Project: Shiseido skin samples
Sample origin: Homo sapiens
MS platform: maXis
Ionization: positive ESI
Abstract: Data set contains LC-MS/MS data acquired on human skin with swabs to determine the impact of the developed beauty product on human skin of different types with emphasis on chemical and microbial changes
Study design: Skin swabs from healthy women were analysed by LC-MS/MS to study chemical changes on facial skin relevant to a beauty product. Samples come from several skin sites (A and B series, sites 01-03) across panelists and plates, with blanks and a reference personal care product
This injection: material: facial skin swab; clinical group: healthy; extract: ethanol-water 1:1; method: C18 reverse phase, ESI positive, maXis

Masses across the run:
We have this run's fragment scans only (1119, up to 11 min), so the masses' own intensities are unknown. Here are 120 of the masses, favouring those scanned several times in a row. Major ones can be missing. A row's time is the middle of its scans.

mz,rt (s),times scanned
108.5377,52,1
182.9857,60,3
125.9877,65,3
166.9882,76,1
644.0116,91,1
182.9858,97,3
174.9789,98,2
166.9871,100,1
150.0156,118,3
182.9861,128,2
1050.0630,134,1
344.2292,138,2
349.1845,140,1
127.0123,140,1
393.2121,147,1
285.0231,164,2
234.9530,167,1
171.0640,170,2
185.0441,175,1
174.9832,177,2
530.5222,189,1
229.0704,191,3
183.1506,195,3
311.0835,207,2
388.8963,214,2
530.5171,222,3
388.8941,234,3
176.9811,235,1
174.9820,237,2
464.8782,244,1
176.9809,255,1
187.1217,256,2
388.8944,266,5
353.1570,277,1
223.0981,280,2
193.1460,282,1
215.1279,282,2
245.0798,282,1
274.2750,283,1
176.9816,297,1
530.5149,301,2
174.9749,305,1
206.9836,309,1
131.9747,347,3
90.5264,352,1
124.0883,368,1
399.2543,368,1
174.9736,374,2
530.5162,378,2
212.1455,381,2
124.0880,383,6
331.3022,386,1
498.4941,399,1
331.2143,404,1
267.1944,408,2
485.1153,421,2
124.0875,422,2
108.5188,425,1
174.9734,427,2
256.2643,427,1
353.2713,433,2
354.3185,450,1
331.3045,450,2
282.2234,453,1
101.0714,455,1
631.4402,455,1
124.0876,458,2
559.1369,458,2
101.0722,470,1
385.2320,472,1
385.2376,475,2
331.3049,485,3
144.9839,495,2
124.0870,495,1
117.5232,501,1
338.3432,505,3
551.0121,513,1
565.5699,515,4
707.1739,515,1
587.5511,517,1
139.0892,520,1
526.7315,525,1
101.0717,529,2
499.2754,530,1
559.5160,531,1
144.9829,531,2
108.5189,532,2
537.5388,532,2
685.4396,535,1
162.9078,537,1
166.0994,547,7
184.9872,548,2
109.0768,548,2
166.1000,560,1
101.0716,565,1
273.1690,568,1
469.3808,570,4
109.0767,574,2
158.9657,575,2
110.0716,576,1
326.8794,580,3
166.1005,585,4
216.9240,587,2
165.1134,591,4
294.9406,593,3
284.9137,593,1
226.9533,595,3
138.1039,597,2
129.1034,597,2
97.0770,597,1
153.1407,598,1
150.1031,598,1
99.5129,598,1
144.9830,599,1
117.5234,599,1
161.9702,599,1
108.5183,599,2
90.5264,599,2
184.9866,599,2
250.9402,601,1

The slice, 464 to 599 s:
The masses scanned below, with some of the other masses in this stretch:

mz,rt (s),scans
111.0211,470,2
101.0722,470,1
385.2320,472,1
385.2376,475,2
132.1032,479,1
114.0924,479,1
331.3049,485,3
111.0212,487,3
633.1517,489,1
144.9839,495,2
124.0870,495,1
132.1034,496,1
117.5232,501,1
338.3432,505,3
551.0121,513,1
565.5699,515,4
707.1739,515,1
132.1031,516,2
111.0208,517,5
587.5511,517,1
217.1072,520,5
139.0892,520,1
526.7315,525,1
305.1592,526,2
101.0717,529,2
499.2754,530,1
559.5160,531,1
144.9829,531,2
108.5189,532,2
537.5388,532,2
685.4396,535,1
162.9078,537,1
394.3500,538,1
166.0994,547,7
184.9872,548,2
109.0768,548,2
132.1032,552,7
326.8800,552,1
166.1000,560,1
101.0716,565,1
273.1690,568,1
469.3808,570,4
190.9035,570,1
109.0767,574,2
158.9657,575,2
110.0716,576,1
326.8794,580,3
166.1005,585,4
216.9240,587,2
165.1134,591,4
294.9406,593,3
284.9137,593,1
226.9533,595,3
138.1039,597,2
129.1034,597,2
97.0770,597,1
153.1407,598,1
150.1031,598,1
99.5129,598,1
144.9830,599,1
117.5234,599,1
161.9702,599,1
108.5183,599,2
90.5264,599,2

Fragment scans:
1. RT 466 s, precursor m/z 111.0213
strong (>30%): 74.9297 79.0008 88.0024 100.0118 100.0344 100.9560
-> Best ion formula, uncertain: C2H8O3P+. A better scan would help confirm this. Much of the strong signal is not assigned to this ion.

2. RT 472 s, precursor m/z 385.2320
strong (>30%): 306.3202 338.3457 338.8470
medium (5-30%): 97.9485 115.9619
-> The ion is C22H34NaO4+. This ion alone may not settle the call.

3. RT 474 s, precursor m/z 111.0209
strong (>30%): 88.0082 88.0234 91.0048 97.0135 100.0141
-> Best ion formula, uncertain: C2H8O3P+. Much of the strong signal is not assigned to this ion.

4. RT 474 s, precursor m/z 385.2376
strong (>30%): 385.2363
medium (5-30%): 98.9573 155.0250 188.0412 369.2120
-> The ion is C22H34NaO4+. This ion alone may not settle the call.

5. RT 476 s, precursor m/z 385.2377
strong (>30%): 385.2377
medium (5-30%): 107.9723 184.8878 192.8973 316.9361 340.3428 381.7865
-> The ion is C22H34NaO4+. This ion alone may not settle the call.

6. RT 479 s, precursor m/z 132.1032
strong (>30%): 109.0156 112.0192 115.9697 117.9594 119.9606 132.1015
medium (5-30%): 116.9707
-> Best ion formula, uncertain: C6H14NO2+. A better scan would help confirm this. Much of the strong signal is not assigned to this ion.

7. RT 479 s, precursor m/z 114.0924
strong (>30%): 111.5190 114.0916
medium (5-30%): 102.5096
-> Best ion formula, uncertain: C6H12NO+. This ion alone may not settle the call.

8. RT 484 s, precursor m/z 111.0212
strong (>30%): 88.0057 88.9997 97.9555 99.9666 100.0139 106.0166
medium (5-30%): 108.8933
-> Best ion formula, uncertain: C2H8O3P+. A better scan would help confirm this. Much of the strong signal is not assigned to this ion.

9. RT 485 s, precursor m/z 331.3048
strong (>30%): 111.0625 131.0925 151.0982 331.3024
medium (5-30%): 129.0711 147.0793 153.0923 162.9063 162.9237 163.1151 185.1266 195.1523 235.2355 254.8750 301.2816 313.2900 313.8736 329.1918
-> No annotation.

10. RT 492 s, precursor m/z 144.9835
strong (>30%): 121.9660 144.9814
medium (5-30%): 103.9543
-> Best ion formula, uncertain: C5H2N2NaS+. A better scan would help confirm this. Much of the strong signal is not assigned to this ion.

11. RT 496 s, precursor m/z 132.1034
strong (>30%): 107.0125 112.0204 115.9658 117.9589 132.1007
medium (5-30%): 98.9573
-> Best ion formula, uncertain: C6H14NO2+. A better scan would help confirm this. Much of the strong signal is not assigned to this ion.

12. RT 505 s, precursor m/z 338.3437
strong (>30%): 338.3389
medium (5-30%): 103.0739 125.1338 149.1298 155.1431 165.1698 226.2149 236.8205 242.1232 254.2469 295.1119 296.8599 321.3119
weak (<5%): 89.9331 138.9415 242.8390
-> The ion is C22H44NO+. A better scan would help confirm this.

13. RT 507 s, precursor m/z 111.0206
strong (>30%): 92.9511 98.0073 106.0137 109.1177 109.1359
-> Best ion formula, uncertain: C2H8O3P+. Much of the strong signal is not assigned to this ion.

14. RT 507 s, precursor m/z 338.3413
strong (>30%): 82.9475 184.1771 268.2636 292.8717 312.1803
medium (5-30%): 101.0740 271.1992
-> Best ion formula, uncertain: C22H44NO+. A better scan would help confirm this.

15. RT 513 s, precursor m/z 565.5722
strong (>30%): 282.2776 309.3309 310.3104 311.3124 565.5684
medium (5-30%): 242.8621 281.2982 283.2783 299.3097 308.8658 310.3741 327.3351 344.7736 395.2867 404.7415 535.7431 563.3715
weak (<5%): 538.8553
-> The ion is C36H73N2O2+. A better scan would help confirm this.

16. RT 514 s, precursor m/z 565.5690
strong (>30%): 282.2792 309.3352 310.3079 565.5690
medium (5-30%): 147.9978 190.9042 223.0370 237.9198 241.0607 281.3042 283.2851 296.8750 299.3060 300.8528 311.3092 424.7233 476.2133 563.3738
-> [M+H]+ of C36H72N2O2; probably N-[2-(hexadecanoylamino)ethyl]octadecanamide, CCCCCCCCCCCCCCCCCC(=O)NCCNC(=O)CCCCCCCCCCCCCCC or a near isomer. A better scan would help confirm this. Confidence 0.74.
Annotated peaks: 282.2792 C18H36NO+; 299.3060 C18H39N2O+; 310.3079 C20H40NO+; 565.5690 precursor

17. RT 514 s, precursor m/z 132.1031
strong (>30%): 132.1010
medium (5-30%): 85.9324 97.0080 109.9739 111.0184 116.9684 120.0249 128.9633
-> Best ion formula, uncertain: C6H14NO2+. A better scan would help confirm this. Much of the strong signal is not assigned to this ion.

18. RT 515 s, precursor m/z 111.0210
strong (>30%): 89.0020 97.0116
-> Best ion formula, uncertain: C2H8O3P+. A better scan would help confirm this.

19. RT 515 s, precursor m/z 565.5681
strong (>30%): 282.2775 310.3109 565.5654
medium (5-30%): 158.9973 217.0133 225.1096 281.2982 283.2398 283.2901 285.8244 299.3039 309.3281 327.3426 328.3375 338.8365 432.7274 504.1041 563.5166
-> [M+H]+ of C36H72N2O2; probably N-[2-(hexadecanoylamino)ethyl]octadecanamide, CCCCCCCCCCCCCCCCCC(=O)NCCNC(=O)CCCCCCCCCCCCCCC or a near isomer. Confidence 0.70.
Annotated peaks: 281.2982 C18H37N2+; 282.2775 C18H36NO+; 299.3039 C18H39N2O+; 309.3281 C20H41N2+; 310.3109 C20H40NO+; 565.5654 precursor

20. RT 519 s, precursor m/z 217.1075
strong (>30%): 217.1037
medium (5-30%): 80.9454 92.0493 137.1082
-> Likely inorganic or metal-containing ion. A better scan would help confirm this. Confidence 0.73.

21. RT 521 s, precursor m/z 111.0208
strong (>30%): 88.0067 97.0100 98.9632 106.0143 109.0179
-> Best ion formula, uncertain: C2H8O3P+. Much of the strong signal is not assigned to this ion.

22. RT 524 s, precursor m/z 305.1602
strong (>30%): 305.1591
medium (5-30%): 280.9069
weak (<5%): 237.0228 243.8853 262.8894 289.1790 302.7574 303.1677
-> Best ion formula, uncertain: C12H26NaO7+. This ion alone may not settle the call.

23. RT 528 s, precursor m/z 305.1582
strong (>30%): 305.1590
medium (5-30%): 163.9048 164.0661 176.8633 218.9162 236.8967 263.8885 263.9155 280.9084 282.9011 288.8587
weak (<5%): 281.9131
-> Best ion formula, uncertain: C12H26NaO7+. This ion alone may not settle the call.

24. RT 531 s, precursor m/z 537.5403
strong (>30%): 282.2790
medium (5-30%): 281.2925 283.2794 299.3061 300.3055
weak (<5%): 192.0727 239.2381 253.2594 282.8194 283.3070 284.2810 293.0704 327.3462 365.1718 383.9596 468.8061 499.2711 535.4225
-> [M+H]+ of C34H68N2O2; a weak lead is N-[2-(hexadecanoylamino)ethyl]hexadecanamide, CCCCCCCCCCCCCCCC(=O)NCCNC(=O)CCCCCCCCCCCCCCC or something close to it. Confidence 0.66.
Annotated peaks: 281.2925 C18H37N2+; 282.2790 C18H36NO+; 299.3061 C18H39N2O+

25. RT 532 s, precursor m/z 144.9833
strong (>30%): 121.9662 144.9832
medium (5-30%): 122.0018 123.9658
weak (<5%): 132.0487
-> The ion is C5H2N2NaS+. Much of the strong signal is not assigned to this ion.

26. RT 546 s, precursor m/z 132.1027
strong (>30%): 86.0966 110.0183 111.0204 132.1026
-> C6H14NO2+; most likely C6H13NO2 as [M+H]+. No structure assigned. Confidence 0.92. Class: Carboxylic acids and derivatives.
Annotated peaks: 86.0966 C5H12N+ (CH2O2 lost); 132.1026 precursor

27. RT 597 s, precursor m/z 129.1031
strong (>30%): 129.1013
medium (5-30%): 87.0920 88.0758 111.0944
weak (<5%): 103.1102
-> The ion is C6H13N2O+. Confidence 0.98.
Annotated peaks: 87.0920 C4H11N2+ (C2H2O lost); 88.0758 C4H10NO+ (C2H3N lost); 129.1013 precursor

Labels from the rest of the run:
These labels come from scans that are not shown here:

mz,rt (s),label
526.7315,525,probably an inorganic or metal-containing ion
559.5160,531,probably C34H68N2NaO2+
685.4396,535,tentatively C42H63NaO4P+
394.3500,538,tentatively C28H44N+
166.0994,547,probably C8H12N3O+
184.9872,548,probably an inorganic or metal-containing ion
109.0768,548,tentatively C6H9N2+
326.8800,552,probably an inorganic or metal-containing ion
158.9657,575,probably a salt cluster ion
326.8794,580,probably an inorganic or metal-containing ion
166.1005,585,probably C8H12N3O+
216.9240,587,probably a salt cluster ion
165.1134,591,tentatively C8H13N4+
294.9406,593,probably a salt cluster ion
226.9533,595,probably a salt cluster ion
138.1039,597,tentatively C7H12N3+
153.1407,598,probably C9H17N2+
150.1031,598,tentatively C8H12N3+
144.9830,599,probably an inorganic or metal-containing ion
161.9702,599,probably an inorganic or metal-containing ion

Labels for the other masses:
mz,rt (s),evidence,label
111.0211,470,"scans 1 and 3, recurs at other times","tentatively C2H8O3P+ (the spectrum may be mixed) (perhaps background, or a peak's tail)"
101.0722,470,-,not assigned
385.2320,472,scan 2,probably C22H34NaO4+
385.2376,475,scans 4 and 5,probably C22H34NaO4+
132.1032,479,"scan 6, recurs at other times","tentatively C6H14NO2+ (the spectrum may be mixed) (perhaps background, or a peak's tail)"
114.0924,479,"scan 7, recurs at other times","tentatively C6H12NO+ (perhaps background, or a peak's tail)"
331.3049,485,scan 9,not assigned
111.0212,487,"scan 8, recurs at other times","tentatively C2H8O3P+ (the spectrum may be mixed) (perhaps background, or a peak's tail)"
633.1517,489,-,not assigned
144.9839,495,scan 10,tentatively C5H2N2NaS+ (the spectrum may be mixed)
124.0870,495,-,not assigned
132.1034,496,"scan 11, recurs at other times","tentatively C6H14NO2+ (the spectrum may be mixed) (perhaps background, or a peak's tail)"
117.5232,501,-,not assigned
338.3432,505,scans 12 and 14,probably C22H44NO+
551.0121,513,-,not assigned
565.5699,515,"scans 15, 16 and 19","likely N-[2-(hexadecanoylamino)ethyl]octadecanamide or an isomer, C36H72N2O2 [M+H]+, usually a lab contaminant"
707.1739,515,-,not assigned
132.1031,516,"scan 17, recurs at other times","tentatively C6H14NO2+ (the spectrum may be mixed) (perhaps background, or a peak's tail)"
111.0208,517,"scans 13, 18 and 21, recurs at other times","tentatively C2H8O3P+ (the spectrum may be mixed) (perhaps background, or a peak's tail)"
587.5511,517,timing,"probably [M+Na]+ of the molecule that gives 565.5699 (likely N-[2-(hexadecanoylamino)ethyl]octadecanamide or an isomer), usually a lab contaminant"
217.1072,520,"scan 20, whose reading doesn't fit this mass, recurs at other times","not assigned (perhaps background, or a peak's tail)"
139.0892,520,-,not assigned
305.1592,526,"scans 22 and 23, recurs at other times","tentatively C12H26NaO7+ (perhaps background, or a peak's tail)"
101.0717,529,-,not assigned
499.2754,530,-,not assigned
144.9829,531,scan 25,probably C5H2N2NaS+ (the spectrum may be mixed)
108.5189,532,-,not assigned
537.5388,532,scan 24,"tentatively N-[2-(hexadecanoylamino)ethyl]hexadecanamide or an isomer, C34H68N2O2 [M+H]+, usually a lab contaminant"
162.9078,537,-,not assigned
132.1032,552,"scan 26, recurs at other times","probably C6H13NO2 [M+H]+ (perhaps background, or a peak's tail)"
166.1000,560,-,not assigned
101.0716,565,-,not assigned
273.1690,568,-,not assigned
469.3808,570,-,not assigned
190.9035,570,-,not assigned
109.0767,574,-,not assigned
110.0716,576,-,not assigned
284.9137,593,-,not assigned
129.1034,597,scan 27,C6H13N2O+
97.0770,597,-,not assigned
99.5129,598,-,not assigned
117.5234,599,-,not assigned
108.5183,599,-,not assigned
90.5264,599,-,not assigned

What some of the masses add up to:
- At 515 s, 2 masses probably come from one molecule, likely N-[2-(hexadecanoylamino)ethyl]octadecanamide or an isomer (C36H72N2O2), usually a lab contaminant: 565.5699 [M+H]+ and 587.5511 [M+Na]+.